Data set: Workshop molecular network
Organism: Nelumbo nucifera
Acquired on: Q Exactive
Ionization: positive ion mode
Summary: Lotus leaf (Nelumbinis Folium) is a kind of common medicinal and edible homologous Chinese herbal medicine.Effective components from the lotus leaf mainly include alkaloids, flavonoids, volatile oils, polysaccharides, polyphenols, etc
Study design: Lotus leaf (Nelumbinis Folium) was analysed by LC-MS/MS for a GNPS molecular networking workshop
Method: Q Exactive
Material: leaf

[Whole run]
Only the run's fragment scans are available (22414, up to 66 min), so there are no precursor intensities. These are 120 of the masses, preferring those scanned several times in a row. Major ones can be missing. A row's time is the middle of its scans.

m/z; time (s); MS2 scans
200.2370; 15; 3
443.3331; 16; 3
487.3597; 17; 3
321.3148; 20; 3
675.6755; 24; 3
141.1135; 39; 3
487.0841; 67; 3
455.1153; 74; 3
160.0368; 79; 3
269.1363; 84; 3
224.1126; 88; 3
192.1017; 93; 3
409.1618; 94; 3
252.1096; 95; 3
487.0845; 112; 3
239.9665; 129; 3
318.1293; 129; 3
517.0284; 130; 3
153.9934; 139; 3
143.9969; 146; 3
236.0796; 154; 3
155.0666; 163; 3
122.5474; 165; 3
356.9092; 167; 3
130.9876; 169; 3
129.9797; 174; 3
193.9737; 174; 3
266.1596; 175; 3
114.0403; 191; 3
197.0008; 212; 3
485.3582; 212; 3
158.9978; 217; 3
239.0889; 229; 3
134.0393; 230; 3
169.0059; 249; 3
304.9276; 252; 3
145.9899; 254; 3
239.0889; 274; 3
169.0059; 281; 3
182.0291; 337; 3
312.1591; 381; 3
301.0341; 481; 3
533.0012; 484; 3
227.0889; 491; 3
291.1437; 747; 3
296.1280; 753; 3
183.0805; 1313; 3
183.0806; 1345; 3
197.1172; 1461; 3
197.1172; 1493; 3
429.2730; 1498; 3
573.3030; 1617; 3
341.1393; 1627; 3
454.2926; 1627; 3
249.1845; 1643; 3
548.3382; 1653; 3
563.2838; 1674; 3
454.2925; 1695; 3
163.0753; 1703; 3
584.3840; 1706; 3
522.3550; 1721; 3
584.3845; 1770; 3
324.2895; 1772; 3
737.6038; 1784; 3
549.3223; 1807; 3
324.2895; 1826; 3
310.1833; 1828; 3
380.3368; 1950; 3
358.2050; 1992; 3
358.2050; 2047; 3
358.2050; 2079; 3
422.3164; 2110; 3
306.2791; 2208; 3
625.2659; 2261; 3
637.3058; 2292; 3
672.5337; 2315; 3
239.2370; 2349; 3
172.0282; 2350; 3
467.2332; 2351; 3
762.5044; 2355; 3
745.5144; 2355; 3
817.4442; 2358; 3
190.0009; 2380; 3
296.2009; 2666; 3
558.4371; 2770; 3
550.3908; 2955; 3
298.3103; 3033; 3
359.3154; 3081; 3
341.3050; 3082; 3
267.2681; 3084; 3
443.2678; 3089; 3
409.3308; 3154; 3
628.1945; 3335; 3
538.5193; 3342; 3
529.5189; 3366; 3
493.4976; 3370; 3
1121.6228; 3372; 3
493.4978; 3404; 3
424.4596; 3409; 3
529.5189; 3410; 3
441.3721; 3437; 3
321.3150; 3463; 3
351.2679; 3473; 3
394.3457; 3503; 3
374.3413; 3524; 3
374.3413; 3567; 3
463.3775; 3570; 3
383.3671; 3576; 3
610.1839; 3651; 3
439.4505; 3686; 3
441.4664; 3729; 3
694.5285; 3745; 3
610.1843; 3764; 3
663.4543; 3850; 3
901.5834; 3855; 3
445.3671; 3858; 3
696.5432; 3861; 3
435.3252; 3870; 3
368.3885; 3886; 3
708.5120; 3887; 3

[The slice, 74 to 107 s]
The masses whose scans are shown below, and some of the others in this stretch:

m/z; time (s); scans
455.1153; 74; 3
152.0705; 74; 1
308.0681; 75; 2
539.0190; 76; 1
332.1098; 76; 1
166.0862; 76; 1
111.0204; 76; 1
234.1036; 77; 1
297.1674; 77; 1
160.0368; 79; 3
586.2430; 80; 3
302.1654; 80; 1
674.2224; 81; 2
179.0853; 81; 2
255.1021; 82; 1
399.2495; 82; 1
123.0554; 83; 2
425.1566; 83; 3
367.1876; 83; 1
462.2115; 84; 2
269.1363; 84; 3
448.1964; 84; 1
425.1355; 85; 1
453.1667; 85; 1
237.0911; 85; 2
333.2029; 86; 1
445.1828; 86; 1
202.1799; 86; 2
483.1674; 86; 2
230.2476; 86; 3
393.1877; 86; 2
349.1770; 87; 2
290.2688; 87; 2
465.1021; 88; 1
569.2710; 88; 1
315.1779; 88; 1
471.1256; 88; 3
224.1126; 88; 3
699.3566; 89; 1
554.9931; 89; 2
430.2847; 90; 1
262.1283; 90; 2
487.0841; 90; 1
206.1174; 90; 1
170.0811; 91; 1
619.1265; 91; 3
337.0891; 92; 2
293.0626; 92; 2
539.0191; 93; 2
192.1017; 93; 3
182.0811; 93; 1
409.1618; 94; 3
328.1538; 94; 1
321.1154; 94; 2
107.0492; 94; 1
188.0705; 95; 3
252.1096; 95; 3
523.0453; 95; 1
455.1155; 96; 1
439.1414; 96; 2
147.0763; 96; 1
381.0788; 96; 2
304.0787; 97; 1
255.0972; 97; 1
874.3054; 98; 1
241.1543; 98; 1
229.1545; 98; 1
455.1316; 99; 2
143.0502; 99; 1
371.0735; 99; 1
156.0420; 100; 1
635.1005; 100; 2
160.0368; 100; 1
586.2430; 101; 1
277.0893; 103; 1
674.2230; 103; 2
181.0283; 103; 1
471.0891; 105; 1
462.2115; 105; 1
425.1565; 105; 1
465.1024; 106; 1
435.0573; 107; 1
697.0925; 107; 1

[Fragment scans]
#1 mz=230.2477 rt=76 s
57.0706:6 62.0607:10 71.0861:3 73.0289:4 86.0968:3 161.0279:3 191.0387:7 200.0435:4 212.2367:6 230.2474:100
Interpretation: Ion formula C14H32NO+; adduct and structure open.

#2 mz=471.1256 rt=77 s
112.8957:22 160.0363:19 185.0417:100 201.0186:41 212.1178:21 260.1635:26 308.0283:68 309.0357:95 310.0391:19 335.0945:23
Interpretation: C22H24NaO10+; most likely C22H24O10 as [M+Na]+. No structure assigned.

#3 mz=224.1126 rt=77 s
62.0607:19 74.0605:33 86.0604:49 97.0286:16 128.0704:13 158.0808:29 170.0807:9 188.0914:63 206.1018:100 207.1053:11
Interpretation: C8H18NO6+; most likely C8H17NO6 as [M+H]+. No structure assigned. Class: Organooxygen compounds. This scan alone may not settle the call.
Peak formulas, by exact mass: 62.0607 C2H8NO+; 74.0605 C3H8NO+; 86.0604 C4H8NO+; 97.0286 C5H5O2+; 128.0704 C6H10NO2+; 158.0808 C7H12NO3+; 170.0807 C8H12NO3+ (loss of 3 H2O); 188.0914 C8H14NO4+ (loss of 2 H2O); 206.1018 C8H16NO5+ (loss of H2O)
Structure candidates for C8H17NO6 [M+H]+, most likely first: O=CC(NCCO)C(O)C(O)C(O)CO (in silico): 11%; 3-(2-hydroxyethylamino)-6-(hydroxymethyl)oxane-2,4,5-triol, OCCNC1C(O)OC(CO)C(O)C1O: 6%; OCCNCC1OC(O)(CO)C(O)C1O: 3%; none of these: 80%

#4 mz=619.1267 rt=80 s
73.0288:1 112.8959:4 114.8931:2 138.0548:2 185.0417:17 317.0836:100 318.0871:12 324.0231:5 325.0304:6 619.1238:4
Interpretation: Ion formula C26H28NaO16+; adduct and structure open.

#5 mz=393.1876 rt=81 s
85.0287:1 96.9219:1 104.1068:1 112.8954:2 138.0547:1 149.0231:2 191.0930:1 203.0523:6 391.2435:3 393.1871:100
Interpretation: Fragments with one fitting formula: 149.0231 C8H5O3+, 138.0547 C7H8NO2+, 104.1068 C5H14NO+, 85.0287 C4H5O2+.

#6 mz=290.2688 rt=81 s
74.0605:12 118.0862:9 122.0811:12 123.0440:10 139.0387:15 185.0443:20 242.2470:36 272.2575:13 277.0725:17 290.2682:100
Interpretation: C16H36NO3+; most likely C16H35NO3 as [M+H]+. No structure assigned.

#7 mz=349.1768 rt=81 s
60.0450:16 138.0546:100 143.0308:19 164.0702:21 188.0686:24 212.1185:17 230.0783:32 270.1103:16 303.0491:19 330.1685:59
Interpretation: No annotation.

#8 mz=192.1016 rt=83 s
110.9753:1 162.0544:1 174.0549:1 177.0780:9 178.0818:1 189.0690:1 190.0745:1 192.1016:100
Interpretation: Ion formula C11H14NO2+; adduct and structure open.
Peak formulas, by exact mass: 162.0544 C9H8NO2+ (loss of C2H6); 177.0780 C10H11NO2+•; 192.1016 C11H14NO2+ precursor

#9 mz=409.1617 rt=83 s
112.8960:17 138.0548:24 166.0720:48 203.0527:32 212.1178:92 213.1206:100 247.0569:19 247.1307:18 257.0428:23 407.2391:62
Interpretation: Fragments with one fitting formula: 138.0548 C7H8NO2+.

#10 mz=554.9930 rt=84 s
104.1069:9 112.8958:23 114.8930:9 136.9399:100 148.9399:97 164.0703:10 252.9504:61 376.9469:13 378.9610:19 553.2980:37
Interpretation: Reads as inorganic or metal-containing ion.

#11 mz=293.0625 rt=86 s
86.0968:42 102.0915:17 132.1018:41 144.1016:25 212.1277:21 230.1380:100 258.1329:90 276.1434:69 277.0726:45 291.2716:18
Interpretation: Fragments with one fitting formula: 144.1016 C7H14NO2+, 132.1018 C6H14NO2+, 86.0968 C5H12N+.

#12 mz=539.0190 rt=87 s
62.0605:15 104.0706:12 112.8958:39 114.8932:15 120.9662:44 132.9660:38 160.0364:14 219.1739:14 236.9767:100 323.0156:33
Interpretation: Reads as inorganic or metal-containing ion.

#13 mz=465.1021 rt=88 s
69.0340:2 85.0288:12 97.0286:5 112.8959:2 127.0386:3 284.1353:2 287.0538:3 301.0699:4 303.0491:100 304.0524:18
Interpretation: Ion formula C21H21O12+; adduct and structure open.

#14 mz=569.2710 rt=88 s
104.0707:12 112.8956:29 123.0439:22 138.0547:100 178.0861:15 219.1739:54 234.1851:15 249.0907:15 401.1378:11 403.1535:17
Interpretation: Fragments with one fitting formula: 138.0547 C7H8NO2+, 123.0439 C7H7O2+, 104.0707 C4H10NO2+.

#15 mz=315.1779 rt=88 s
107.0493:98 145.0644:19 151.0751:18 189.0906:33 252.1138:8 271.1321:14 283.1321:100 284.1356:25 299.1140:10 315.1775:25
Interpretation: Best ion formula, uncertain: C19H24NO3+. What was isolated is the M+1 isotope of that ion.

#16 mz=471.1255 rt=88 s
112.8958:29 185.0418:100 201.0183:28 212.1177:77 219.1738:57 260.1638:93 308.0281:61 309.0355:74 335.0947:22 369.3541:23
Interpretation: C22H24NaO10+; most likely C22H24O10 as [M+Na]+. No structure assigned.

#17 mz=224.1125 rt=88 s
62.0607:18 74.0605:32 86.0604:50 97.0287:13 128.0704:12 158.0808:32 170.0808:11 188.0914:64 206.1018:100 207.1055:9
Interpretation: C8H18NO6+; most likely C8H17NO6 as [M+H]+. No structure assigned. Class: Organooxygen compounds.
Peak formulas, by exact mass: 62.0607 C2H8NO+; 74.0605 C3H8NO+; 86.0604 C4H8NO+; 97.0287 C5H5O2+; 128.0704 C6H10NO2+; 158.0808 C7H12NO3+; 170.0808 C8H12NO3+ (loss of 3 H2O); 188.0914 C8H14NO4+ (loss of 2 H2O); 206.1018 C8H16NO5+ (loss of H2O)
Structure candidates for C8H17NO6 [M+H]+, most likely first: O=CC(NCCO)C(O)C(O)C(O)CO (in silico): 12%; 3-(2-hydroxyethylamino)-6-(hydroxymethyl)oxane-2,4,5-triol, OCCNC1C(O)OC(CO)C(O)C1O: 7%; OCCNCC1OC(O)(CO)C(O)C1O: 4%; none of these: 77%

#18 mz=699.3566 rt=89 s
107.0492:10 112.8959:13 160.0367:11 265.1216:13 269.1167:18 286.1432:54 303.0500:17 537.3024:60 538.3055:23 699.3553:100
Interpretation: Fragments with one fitting formula: 107.0492 C7H7O+.

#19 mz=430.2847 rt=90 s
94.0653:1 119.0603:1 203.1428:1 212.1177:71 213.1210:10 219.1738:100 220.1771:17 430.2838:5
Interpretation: Best ion formula, uncertain: C28H36N3O+.
Peak formulas, by exact mass: 212.1177 C13H14N3+; 219.1738 C15H23O+; 430.2838 C28H36N3O+ precursor
Structure candidates for C28H35N3O [M+H]+, most likely first: CC(C)(C)c1cc(CNC(=Nc2ccccc2)Nc2ccccc2)cc(C(C)(C)C)c1O (in silico): 13%; none of these: 87%

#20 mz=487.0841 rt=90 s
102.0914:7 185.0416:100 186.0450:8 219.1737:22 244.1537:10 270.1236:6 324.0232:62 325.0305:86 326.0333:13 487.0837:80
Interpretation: Ion formula C21H20NaO12+; adduct and structure open. Another ion of the same compound would help confirm this.

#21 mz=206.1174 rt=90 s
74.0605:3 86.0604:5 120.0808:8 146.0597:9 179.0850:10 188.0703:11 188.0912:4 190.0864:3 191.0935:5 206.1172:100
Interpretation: C12H16NO2+; most likely C12H15NO2 as [M+H]+. No structure assigned.
Peak formulas, by exact mass: 74.0605 C3H8NO+; 86.0604 C4H8NO+; 120.0808 C8H10N+ (loss of C4H6O2); 146.0597 C9H8NO+ (loss of C3H8O); 190.0864 C11H12NO2+ (loss of CH4); 191.0935 C11H13NO2+•; 206.1172 C12H16NO2+ precursor

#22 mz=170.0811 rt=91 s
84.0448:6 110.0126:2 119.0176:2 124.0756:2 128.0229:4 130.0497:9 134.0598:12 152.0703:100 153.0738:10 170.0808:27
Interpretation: Likely pyridoxine, Cc1ncc(CO)c(CO)c1O (C8H11NO3, [M+H]+). Class: Pyridines and derivatives.
Peak formulas, by exact mass: 84.0448 C4H6NO+ (loss of C4H6O2); 130.0497 C5H8NO3+ (loss of C3H4); 134.0598 C8H8NO+ (loss of 2 H2O); 152.0703 C8H10NO2+ (loss of H2O); 170.0808 C8H12NO3+ precursor
Structure candidates for C8H11NO3 [M+H]+, most likely first: pyridoxine, Cc1ncc(CO)c(CO)c1O: 77%; none of these: 23%

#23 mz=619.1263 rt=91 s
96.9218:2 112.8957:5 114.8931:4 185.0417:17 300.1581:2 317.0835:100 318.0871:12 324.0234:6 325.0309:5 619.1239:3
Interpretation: Ion formula C26H28NaO16+; adduct and structure open.

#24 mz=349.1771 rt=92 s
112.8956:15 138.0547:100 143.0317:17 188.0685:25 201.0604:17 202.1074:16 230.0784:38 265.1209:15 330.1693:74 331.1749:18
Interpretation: Fragments with one fitting formula: 138.0547 C7H8NO2+.

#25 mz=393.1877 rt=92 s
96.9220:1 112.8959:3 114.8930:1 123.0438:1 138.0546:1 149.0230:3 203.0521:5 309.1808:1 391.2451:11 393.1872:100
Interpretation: Fragments with one fitting formula: 149.0230 C8H5O3+, 123.0438 C7H7O2+.

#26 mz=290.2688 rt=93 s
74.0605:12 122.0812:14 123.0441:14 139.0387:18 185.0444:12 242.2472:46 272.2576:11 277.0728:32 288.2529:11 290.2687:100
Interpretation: Ion formula C16H36NO3+; adduct and structure open.

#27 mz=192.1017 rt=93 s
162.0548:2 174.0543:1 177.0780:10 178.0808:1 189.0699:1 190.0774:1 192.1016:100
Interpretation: Ion formula C11H14NO2+; adduct and structure open.
Peak formulas, by exact mass: 162.0548 C9H8NO2+ (loss of C2H6); 177.0780 C10H11NO2+•; 192.1016 C11H14NO2+ precursor

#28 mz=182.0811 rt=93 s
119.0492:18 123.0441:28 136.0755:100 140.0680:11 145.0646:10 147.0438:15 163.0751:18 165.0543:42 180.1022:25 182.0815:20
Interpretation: Likely Tyrosine, NC(Cc1ccc(O)cc1)C(=O)O (C9H11NO3, [M+H]+). Class: Carboxylic acids and derivatives.
Peak formulas, by exact mass: 119.0492 C8H7O+ (loss of CH5NO2); 123.0441 C7H7O2+ (loss of C2H5NO); 136.0755 C8H10NO+ tyrosine immonium; 147.0438 C9H7O2+ (loss of H2O + NH3); 165.0543 C9H9O3+ (loss of NH3); 182.0815 C9H12NO3+ precursor
Structure candidates for C9H11NO3 [M+H]+, most likely first: Tyrosine, NC(Cc1ccc(O)cc1)C(=O)O: 88%; none of these: 12%

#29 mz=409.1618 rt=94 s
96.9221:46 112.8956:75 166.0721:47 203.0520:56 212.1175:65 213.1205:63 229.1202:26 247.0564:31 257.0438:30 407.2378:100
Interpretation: Best ion formula, uncertain: C22H26NaO6+.

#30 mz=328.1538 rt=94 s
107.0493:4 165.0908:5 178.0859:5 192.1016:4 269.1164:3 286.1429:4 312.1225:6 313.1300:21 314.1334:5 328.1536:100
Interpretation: C19H22NO4+; most likely C19H21NO4 as [M+H]+. No structure assigned.

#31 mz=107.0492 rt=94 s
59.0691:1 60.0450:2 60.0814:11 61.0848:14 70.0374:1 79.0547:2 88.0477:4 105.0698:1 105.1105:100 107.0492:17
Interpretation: Best ion formula, uncertain: C7H7O+. Possibly formed in the source. Some main peaks are unassigned, so the spectrum may be mixed.

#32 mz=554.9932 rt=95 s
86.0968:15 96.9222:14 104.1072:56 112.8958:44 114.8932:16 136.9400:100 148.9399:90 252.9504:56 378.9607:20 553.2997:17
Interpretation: Reads as inorganic or metal-containing ion.

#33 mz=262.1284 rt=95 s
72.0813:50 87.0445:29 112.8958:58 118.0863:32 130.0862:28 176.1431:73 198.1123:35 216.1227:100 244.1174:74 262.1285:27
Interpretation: C11H20NO6+; most likely C11H19NO6 as [M+H]+. No structure assigned. Class: Carboxylic acids and derivatives.
Peak formulas, by exact mass: 72.0813 C4H10N+; 87.0445 C4H7O2+; 118.0863 C5H12NO2+; 130.0862 C6H12NO2+; 198.1123 C10H16NO3+ (loss of CH2O2 + H2O); 216.1227 C10H18NO4+ (loss of CH2O2); 244.1174 C11H18NO5+ (loss of H2O); 262.1285 C11H20NO6+ precursor

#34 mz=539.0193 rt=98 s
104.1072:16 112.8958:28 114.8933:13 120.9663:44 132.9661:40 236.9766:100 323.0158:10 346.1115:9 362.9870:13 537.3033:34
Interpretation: Reads as inorganic or metal-containing ion.

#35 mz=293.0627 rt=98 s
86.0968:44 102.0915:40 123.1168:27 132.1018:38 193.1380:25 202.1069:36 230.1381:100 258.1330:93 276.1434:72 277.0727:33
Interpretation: Fragments with one fitting formula: 132.1018 C6H14NO2+, 86.0968 C5H12N+.

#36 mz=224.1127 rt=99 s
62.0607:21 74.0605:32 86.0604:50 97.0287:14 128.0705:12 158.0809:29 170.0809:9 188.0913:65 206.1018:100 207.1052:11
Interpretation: C8H18NO6+; most likely C8H17NO6 as [M+H]+. No structure assigned. Class: Organooxygen compounds.
Peak formulas, by exact mass: 62.0607 C2H8NO+; 74.0605 C3H8NO+; 86.0604 C4H8NO+; 97.0287 C5H5O2+; 128.0705 C6H10NO2+; 158.0809 C7H12NO3+; 170.0809 C8H12NO3+ (loss of 3 H2O); 188.0913 C8H14NO4+ (loss of 2 H2O); 206.1018 C8H16NO5+ (loss of H2O)

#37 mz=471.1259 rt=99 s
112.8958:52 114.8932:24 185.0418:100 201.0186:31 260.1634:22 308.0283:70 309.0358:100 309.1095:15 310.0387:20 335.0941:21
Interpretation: C22H24NaO10+; most likely C22H24O10 as [M+Na]+. No structure assigned.

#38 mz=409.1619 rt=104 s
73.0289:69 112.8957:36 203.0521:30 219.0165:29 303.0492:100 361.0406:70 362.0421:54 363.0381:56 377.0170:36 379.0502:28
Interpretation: Fragments with one fitting formula: 73.0289 C3H5O2+.

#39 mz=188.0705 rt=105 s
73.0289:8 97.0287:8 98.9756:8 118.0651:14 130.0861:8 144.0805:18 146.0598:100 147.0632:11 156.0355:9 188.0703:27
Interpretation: Ion formula C11H10NO2+; adduct and structure open.
Peak formulas, by exact mass: 73.0289 C3H5O2+; 97.0287 C5H5O2+ (loss of C6H5N); 118.0651 C8H8N+ (loss of C3H2O2); 144.0805 C10H10N+ (loss of CO2); 146.0598 C9H8NO+ (loss of C2H2O); 188.0703 C11H10NO2+ precursor

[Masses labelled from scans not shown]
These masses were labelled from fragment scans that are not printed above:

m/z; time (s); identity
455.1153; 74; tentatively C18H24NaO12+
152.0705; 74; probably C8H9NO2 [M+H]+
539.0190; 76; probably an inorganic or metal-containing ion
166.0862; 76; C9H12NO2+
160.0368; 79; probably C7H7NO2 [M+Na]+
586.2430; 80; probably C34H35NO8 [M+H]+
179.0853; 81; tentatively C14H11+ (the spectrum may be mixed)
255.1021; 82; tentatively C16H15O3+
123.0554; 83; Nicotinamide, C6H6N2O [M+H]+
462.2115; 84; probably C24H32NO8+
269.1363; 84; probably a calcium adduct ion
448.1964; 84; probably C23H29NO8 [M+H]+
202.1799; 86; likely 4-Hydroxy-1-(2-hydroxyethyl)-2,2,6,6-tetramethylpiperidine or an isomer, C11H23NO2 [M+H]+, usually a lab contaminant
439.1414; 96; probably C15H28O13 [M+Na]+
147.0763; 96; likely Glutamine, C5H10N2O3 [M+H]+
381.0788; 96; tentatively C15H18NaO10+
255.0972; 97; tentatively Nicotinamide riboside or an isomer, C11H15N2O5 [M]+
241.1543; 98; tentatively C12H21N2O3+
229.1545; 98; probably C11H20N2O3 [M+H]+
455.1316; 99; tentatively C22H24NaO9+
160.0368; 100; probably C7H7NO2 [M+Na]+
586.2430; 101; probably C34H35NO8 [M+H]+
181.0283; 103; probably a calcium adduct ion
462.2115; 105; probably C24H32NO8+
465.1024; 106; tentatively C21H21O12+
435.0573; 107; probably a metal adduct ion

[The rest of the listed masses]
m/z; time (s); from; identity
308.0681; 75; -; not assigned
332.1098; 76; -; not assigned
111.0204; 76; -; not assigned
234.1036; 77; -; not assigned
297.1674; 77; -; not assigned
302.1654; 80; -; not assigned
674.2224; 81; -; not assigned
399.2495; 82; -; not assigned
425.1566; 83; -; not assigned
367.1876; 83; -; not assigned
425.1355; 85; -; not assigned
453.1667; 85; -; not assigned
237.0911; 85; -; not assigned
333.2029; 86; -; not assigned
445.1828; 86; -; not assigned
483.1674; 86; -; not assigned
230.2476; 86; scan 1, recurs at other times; probably C14H32NO+ (perhaps background, or a peak's tail)
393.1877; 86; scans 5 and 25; not assigned
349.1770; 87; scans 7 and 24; not assigned
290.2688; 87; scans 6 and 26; probably C16H35NO3 [M+H]+
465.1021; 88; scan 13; probably C21H21O12+
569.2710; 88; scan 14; not assigned
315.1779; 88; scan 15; perhaps an isotope peak of C19H24NO3+
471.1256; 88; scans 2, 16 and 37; probably C22H24O10 [M+Na]+
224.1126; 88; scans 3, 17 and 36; probably C8H17NO6 [M+H]+
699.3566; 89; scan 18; not assigned
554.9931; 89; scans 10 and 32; probably an inorganic or metal-containing ion
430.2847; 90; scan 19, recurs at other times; tentatively C28H36N3O+ (perhaps background, or a peak's tail)
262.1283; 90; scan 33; probably C11H19NO6 [M+H]+
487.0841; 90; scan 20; probably C21H20NaO12+
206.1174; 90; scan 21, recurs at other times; probably C12H15NO2 [M+H]+ (perhaps background, or a peak's tail)
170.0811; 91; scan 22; likely pyridoxine, C8H11NO3 [M+H]+
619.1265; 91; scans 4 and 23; probably C26H28NaO16+
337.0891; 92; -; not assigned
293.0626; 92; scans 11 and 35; not assigned
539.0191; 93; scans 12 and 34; probably an inorganic or metal-containing ion
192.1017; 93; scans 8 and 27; C11H14NO2+
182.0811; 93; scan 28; likely Tyrosine, C9H11NO3 [M+H]+
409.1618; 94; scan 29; tentatively C22H26NaO6+
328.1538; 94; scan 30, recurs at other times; probably C19H21NO4 [M+H]+ (perhaps background, or a peak's tail)
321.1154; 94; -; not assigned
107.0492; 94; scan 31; tentatively C7H7O+ (the spectrum may be mixed)
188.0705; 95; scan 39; C11H10NO2+
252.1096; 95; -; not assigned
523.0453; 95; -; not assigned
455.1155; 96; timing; probably [M+K]+ of the molecule that gives 439.1414 (C15H28O13)
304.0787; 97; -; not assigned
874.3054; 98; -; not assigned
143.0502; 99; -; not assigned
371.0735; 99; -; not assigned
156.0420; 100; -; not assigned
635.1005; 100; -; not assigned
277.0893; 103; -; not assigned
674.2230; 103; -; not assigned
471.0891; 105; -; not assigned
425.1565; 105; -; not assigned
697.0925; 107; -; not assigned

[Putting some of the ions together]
- At 96 s, 2 masses probably come from one molecule, C15H28O13: 439.1414 [M+Na]+ and 455.1155 [M+K]+.